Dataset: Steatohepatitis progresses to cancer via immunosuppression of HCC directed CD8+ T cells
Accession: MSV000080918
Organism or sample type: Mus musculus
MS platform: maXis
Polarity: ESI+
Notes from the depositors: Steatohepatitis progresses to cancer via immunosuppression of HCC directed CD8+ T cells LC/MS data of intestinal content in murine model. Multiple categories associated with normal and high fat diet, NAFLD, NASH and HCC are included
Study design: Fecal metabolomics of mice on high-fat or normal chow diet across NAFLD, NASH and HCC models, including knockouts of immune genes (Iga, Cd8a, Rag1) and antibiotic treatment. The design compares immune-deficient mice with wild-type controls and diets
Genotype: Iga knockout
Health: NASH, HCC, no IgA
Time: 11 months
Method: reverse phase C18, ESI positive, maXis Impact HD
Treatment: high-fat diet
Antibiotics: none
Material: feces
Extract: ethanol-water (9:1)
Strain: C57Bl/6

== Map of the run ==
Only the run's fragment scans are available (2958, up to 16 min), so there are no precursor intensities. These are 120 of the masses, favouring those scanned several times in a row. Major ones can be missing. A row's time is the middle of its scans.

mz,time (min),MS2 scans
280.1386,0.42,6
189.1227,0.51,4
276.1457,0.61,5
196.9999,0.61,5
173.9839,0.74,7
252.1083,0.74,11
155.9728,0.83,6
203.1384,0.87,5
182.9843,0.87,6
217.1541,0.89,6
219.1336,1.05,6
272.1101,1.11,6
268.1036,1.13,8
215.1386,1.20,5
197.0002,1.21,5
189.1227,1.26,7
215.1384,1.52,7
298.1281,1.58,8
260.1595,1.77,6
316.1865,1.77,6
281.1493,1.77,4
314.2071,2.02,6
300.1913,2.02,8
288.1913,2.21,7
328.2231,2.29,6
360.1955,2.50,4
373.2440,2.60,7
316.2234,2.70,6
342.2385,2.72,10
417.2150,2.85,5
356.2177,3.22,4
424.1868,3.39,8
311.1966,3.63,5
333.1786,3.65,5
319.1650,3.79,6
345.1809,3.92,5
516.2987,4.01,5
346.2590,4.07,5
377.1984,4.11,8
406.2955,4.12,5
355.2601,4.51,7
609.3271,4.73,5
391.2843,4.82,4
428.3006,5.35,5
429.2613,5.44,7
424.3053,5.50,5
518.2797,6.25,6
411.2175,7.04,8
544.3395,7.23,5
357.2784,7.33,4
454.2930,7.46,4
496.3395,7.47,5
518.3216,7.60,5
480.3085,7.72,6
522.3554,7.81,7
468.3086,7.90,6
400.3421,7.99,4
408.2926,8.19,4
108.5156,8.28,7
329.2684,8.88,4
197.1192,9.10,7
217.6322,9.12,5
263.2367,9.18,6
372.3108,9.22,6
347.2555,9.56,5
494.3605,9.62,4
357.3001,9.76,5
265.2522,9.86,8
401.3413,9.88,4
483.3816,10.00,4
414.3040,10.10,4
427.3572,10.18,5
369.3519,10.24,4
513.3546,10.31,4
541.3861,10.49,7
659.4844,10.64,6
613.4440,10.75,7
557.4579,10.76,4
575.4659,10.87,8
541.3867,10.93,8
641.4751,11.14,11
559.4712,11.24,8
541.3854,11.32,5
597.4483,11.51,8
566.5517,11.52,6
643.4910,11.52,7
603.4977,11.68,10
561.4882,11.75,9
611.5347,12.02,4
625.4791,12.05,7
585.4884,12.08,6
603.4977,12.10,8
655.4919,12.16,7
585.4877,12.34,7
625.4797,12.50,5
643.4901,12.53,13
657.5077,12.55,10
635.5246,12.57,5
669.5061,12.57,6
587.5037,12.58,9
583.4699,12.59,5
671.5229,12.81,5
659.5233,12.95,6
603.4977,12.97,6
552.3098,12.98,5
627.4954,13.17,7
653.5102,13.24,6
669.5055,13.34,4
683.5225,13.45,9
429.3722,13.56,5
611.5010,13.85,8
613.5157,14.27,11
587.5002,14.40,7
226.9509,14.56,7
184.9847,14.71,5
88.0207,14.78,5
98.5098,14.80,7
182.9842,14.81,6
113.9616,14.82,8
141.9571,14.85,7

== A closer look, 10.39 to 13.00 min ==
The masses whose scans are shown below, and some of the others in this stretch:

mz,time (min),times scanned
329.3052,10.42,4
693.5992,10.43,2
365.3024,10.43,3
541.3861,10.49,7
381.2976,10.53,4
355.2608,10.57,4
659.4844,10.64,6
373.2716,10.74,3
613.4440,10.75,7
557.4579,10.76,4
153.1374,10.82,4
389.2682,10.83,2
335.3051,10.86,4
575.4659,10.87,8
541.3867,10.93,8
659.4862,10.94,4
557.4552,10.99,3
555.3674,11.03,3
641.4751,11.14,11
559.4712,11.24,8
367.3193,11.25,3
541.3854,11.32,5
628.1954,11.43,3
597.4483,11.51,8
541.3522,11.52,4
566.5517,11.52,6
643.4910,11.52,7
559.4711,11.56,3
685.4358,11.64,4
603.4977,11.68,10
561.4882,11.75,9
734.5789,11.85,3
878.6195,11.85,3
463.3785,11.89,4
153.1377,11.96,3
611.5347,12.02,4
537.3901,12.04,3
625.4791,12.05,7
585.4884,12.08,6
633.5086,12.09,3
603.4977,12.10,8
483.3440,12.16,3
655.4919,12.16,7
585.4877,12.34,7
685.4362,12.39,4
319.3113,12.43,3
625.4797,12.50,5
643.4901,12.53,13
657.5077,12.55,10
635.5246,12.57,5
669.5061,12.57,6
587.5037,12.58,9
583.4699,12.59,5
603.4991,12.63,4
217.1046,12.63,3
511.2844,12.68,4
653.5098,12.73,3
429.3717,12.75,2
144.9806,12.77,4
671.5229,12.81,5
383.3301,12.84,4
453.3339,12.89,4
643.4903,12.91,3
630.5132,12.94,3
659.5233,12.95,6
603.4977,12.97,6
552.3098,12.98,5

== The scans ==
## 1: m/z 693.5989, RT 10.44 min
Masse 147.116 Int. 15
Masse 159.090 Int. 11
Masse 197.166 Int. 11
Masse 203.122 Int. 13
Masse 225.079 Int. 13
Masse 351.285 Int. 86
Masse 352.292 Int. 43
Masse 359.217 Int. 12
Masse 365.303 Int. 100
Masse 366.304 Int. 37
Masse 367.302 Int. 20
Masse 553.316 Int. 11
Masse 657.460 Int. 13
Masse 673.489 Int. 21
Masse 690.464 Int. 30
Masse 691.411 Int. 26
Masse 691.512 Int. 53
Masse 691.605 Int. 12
By mass alone: 159.090 C10H11N2+, 147.116 C11H15+.

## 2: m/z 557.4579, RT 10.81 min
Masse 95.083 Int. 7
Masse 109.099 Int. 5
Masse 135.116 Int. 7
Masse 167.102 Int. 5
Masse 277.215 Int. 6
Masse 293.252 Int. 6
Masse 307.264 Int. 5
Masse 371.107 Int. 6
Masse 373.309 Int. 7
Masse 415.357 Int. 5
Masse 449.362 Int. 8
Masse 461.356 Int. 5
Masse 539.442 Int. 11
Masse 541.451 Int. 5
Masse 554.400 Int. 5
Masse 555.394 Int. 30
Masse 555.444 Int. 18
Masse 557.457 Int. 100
Best ion formula, uncertain: C36H61O4+. This scan alone may not settle the call.

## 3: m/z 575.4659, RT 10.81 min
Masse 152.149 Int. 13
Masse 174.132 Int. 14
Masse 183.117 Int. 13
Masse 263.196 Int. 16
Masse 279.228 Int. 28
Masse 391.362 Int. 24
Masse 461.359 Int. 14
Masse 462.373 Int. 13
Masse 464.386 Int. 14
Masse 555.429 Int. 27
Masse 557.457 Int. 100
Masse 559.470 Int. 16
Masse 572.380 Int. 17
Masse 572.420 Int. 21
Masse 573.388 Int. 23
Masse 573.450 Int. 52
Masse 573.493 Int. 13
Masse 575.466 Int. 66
Fragment formulas: 557.457 C36H61O4+, 461.359 C29H49O4+, 183.117 C14H15+. Best ion formula, uncertain: C36H63O5+.

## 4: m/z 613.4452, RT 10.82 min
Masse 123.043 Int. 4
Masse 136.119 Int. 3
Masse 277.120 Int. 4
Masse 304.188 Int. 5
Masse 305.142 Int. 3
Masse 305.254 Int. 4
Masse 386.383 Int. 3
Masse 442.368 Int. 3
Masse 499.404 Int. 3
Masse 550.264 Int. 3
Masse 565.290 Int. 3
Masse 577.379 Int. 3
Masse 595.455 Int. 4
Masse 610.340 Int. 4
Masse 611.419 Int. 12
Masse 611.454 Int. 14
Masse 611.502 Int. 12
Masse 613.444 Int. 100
Best ion formula, uncertain: C38H61O6+. This scan alone may not settle the call.

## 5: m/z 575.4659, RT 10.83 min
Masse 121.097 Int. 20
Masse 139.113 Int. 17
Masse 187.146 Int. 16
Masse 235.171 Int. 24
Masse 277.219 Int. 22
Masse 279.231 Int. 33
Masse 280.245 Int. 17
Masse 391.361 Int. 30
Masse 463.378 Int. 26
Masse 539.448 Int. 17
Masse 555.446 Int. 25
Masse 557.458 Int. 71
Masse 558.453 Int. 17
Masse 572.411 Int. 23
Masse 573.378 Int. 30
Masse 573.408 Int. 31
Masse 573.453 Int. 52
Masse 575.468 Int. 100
Assigned product ions: 557.458 C36H61O4+, 463.378 C29H51O4+, 279.231 C18H31O2+, 187.146 C14H19+. Best ion formula, uncertain: C36H63O5+.

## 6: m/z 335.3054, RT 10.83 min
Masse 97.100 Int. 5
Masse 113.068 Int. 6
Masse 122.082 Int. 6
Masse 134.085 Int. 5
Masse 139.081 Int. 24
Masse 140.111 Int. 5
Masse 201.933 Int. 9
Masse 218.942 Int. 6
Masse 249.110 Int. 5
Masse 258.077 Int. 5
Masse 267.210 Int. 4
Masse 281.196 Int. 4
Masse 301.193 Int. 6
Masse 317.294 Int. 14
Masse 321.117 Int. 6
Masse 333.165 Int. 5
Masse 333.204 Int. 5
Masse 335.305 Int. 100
Best ion formula, uncertain: C21H39N2O+. This scan alone may not settle the call.

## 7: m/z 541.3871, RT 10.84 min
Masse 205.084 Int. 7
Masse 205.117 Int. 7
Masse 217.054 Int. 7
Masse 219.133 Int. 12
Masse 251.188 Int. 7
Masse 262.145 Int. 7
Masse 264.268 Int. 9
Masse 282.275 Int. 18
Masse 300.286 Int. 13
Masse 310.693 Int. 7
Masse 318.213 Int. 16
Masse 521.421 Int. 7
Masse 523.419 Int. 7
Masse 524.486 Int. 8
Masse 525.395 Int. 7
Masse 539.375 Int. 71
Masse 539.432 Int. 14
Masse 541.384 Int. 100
Best ion formula, uncertain: C34H53O5+. This scan alone may not settle the call.

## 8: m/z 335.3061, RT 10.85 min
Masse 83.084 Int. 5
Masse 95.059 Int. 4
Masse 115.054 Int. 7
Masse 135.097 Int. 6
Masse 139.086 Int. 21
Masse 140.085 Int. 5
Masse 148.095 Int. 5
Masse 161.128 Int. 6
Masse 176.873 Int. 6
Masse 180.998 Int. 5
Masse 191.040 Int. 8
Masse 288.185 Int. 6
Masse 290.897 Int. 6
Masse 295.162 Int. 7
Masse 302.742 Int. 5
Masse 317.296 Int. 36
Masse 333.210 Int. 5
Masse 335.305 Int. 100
Best ion formula, uncertain: C21H39N2O+. This scan alone may not settle the call.

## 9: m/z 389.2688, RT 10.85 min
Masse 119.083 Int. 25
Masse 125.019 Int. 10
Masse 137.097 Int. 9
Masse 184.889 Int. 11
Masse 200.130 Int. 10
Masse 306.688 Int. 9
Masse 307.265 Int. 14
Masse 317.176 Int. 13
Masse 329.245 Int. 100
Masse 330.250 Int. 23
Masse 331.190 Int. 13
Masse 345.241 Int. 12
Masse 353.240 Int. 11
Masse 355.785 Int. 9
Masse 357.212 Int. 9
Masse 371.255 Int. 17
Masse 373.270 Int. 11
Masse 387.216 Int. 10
Likely formula C24H36O4 ([M+H]+, ion C24H37O4+). (p = 0.70)

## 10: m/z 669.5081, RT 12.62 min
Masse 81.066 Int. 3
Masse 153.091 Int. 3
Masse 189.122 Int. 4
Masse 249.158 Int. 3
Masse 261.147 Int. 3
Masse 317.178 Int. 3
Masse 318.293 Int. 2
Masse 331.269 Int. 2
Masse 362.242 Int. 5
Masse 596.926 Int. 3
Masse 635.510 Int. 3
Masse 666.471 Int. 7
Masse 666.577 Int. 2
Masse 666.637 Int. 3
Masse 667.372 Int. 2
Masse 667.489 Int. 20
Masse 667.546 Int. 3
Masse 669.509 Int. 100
Best ion formula, uncertain: C42H69O6+.

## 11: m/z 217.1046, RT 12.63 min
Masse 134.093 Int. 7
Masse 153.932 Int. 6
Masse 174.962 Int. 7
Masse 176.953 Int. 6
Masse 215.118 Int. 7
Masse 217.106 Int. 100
Likely inorganic or metal-containing ion. This scan alone may not settle the call. (p = 0.78)

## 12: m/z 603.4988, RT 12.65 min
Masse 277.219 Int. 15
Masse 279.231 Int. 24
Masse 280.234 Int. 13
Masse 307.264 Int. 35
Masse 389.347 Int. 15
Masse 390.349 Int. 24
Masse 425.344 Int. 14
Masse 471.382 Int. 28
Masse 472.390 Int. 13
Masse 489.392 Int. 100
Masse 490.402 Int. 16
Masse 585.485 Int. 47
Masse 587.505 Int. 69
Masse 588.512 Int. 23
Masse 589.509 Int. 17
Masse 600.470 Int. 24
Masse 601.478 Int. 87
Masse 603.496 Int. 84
Fragment formulas: 585.485 C38H65O4+, 489.392 C31H53O4+, 471.382 C31H51O3+, 279.231 C18H31O2+. Best ion formula, uncertain: C38H67O5+.

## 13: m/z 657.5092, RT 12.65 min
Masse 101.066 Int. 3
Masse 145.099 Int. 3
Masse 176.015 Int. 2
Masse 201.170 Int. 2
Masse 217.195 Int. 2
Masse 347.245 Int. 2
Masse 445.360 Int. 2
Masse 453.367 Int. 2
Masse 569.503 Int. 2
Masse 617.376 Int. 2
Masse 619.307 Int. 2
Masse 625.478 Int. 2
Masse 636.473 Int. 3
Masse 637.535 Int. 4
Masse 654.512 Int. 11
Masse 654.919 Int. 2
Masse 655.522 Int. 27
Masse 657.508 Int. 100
Best ion formula, uncertain: C39H70NaO6+. This ion alone may not settle the call.

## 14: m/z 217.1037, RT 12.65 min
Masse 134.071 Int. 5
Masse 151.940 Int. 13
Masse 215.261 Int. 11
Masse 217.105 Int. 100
Likely inorganic or metal-containing ion. This scan alone may not settle the call. (p = 0.66)

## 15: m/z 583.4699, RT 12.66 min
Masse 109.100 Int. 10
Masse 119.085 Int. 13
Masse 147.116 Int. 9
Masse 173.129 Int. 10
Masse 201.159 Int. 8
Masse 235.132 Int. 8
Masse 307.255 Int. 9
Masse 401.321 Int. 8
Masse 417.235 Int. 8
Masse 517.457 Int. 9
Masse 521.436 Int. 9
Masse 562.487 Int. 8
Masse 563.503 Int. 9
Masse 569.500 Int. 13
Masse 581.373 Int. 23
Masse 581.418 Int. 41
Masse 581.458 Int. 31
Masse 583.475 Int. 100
By mass alone: 147.116 C11H15+, 119.085 C9H11+, 109.100 C8H13+.

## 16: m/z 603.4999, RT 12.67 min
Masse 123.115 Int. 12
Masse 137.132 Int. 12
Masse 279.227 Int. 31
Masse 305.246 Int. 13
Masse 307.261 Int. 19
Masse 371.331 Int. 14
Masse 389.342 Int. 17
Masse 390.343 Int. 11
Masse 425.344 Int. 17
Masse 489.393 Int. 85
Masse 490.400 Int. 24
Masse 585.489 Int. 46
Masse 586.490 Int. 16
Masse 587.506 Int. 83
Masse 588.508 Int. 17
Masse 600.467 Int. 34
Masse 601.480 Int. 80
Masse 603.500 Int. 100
Best ion formula, uncertain: C38H67O5+. This scan alone may not settle the call.

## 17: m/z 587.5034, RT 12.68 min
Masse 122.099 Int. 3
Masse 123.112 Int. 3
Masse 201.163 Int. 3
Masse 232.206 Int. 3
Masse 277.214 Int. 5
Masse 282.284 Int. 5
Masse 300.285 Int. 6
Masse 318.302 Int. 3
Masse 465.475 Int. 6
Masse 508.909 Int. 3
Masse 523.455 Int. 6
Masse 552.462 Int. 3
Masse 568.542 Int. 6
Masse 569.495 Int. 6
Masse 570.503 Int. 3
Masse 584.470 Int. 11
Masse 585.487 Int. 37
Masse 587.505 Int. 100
Best ion formula, uncertain: C38H67O4+.

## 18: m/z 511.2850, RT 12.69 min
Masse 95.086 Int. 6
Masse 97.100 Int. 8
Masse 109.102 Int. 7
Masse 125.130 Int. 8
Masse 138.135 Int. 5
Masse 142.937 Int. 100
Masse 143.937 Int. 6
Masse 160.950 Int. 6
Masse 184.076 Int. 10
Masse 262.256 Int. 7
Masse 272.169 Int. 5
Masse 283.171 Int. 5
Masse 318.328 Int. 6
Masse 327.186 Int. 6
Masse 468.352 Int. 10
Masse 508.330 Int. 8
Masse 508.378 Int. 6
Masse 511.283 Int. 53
By mass alone: 109.102 C8H13+, 95.086 C7H11+.

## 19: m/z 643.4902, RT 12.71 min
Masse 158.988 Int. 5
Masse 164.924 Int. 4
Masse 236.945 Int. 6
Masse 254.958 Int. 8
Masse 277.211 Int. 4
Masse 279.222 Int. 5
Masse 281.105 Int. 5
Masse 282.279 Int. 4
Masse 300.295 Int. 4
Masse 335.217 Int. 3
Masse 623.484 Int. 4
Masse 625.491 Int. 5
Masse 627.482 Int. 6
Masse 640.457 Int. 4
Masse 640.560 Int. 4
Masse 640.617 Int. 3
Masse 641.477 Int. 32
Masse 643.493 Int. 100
Best ion formula, uncertain: C38H68NaO6+. This scan alone may not settle the call.

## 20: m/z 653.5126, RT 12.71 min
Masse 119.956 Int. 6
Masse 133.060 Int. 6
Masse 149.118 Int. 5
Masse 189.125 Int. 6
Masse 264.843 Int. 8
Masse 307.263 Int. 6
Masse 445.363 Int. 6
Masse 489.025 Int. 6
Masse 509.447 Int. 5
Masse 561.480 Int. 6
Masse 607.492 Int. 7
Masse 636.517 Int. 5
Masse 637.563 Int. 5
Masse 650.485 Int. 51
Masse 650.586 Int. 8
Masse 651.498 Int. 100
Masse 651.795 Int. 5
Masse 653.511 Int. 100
Tentative formulas, best first: C34H73N2O7S+, score 0.08.

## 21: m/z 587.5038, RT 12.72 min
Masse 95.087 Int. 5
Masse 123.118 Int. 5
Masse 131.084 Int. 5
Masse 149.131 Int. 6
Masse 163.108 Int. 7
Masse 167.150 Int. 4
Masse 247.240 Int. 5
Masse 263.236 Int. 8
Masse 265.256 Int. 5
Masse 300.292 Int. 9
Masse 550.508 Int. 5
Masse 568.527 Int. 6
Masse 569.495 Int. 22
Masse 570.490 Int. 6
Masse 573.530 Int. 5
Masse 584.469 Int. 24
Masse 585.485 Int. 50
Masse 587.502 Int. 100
Best ion formula, uncertain: C38H67O4+.

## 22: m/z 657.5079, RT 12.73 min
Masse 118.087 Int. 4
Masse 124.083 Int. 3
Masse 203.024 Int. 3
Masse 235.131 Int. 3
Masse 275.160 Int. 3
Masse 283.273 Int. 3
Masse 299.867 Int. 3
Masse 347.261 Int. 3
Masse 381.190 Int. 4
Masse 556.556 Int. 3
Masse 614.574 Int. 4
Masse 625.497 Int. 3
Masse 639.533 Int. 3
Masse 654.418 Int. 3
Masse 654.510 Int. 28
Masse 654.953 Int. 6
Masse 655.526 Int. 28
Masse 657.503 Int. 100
Best ion formula, uncertain: C39H70NaO6+. This ion alone may not settle the call.

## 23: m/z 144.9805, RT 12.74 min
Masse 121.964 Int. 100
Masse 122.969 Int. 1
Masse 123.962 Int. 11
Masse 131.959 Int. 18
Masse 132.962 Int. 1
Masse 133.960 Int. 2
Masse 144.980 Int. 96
Likely inorganic or metal-containing ion. (p = 0.80)

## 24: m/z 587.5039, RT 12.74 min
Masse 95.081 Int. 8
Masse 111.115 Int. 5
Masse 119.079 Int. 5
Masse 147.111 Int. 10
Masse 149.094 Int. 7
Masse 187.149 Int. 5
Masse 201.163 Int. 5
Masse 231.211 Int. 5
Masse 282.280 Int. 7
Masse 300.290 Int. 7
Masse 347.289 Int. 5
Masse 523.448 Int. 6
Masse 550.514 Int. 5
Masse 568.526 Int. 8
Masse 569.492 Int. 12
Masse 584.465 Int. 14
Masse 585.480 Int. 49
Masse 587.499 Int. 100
Best ion formula, uncertain: C38H67O4+.

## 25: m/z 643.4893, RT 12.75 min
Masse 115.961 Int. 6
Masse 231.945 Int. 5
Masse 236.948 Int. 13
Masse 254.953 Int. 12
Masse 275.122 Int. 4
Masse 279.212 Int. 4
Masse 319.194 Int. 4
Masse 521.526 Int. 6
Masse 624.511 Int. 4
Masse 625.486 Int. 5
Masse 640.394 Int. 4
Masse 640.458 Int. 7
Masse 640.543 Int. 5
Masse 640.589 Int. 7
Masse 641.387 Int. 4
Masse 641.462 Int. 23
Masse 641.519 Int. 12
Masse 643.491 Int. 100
Best ion formula, uncertain: C38H68NaO6+. This scan alone may not settle the call.

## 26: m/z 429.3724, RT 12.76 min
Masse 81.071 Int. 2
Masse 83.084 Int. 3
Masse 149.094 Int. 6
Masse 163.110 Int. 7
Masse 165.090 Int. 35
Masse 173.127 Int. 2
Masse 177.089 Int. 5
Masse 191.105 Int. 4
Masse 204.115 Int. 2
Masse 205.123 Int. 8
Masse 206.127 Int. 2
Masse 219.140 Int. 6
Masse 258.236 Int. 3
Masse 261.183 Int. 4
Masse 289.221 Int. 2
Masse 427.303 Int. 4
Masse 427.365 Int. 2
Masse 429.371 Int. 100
The ion is C29H49O2+. This scan alone may not settle the call. (p = 0.97)

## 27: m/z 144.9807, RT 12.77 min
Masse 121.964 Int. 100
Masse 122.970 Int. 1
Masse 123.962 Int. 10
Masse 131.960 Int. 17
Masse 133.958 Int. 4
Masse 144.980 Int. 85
Likely inorganic or metal-containing ion. (p = 0.80)

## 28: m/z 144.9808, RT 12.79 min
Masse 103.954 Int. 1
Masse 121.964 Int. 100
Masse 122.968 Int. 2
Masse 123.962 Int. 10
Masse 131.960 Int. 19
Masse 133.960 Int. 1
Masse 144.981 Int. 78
Likely inorganic or metal-containing ion. (p = 0.80)

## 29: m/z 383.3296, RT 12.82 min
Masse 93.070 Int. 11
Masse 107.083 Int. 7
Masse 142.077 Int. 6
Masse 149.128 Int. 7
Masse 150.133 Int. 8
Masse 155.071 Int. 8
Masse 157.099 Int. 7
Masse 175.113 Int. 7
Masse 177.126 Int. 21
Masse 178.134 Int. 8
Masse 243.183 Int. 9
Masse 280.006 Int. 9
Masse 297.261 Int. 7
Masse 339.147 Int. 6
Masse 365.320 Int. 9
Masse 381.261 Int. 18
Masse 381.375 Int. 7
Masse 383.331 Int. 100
Best ion formula, uncertain: C27H43O+.

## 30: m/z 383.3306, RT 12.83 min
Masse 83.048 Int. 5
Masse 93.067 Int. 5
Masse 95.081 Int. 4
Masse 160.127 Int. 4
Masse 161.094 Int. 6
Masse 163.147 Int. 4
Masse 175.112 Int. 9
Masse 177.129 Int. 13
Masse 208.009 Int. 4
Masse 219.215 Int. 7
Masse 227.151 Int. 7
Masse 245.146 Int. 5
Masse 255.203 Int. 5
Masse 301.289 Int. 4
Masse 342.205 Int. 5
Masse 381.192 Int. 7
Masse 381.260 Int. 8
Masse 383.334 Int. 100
No annotation.

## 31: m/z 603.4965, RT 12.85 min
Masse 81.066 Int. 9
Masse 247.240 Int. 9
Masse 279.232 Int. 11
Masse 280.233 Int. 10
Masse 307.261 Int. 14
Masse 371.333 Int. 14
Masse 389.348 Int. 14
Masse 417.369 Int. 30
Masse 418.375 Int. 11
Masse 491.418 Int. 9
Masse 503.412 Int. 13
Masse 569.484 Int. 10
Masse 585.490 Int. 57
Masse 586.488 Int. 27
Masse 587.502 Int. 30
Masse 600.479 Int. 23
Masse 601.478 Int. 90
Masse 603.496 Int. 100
The ion is C38H67O5+.

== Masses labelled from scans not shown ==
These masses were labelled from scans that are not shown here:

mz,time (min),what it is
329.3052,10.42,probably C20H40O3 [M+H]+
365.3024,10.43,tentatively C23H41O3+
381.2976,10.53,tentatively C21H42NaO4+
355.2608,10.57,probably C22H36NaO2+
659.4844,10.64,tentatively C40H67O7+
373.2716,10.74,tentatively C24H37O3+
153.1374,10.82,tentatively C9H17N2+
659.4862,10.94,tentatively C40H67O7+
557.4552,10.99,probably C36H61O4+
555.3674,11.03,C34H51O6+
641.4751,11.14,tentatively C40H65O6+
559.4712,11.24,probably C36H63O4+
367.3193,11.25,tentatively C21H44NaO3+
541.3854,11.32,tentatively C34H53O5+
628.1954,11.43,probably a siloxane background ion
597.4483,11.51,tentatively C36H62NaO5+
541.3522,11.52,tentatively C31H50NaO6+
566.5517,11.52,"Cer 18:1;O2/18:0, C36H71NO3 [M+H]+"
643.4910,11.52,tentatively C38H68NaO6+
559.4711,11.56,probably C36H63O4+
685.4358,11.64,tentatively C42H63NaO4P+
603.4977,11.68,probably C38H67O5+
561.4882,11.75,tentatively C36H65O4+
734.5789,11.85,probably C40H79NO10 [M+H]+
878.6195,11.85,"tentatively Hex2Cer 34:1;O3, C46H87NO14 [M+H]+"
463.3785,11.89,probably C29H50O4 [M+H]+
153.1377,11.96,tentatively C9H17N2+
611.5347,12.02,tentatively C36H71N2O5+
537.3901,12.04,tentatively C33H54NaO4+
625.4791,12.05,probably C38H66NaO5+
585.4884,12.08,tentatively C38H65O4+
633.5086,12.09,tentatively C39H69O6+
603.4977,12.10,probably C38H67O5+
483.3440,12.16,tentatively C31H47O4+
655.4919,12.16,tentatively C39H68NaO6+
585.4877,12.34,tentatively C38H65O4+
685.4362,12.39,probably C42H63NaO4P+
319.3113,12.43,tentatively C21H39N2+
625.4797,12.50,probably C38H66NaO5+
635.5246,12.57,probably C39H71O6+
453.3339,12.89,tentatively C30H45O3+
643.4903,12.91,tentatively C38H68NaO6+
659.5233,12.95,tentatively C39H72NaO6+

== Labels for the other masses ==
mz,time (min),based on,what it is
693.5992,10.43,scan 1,no label
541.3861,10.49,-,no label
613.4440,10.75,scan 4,tentatively C38H61O6+
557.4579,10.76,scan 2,tentatively C36H61O4+
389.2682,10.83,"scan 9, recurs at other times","probably C24H36O4 [M+H]+ (perhaps background, or a peak's tail)"
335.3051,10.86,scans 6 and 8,tentatively C21H39N2O+
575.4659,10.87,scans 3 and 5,tentatively C36H63O5+
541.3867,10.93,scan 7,tentatively C34H53O5+
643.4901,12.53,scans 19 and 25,tentatively C38H68NaO6+
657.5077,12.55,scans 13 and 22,tentatively C39H70NaO6+
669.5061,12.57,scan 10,tentatively C42H69O6+
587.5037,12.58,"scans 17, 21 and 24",tentatively C38H67O4+
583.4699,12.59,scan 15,no label
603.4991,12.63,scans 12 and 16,tentatively C38H67O5+
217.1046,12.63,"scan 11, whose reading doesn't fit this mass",no label
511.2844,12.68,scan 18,no label
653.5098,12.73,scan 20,no label
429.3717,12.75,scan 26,probably C29H49O2+
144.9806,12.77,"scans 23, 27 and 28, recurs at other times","probably an inorganic or metal-containing ion (perhaps background, or a peak's tail)"
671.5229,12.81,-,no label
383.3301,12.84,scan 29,tentatively C27H43O+
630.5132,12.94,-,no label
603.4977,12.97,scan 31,probably C38H67O5+
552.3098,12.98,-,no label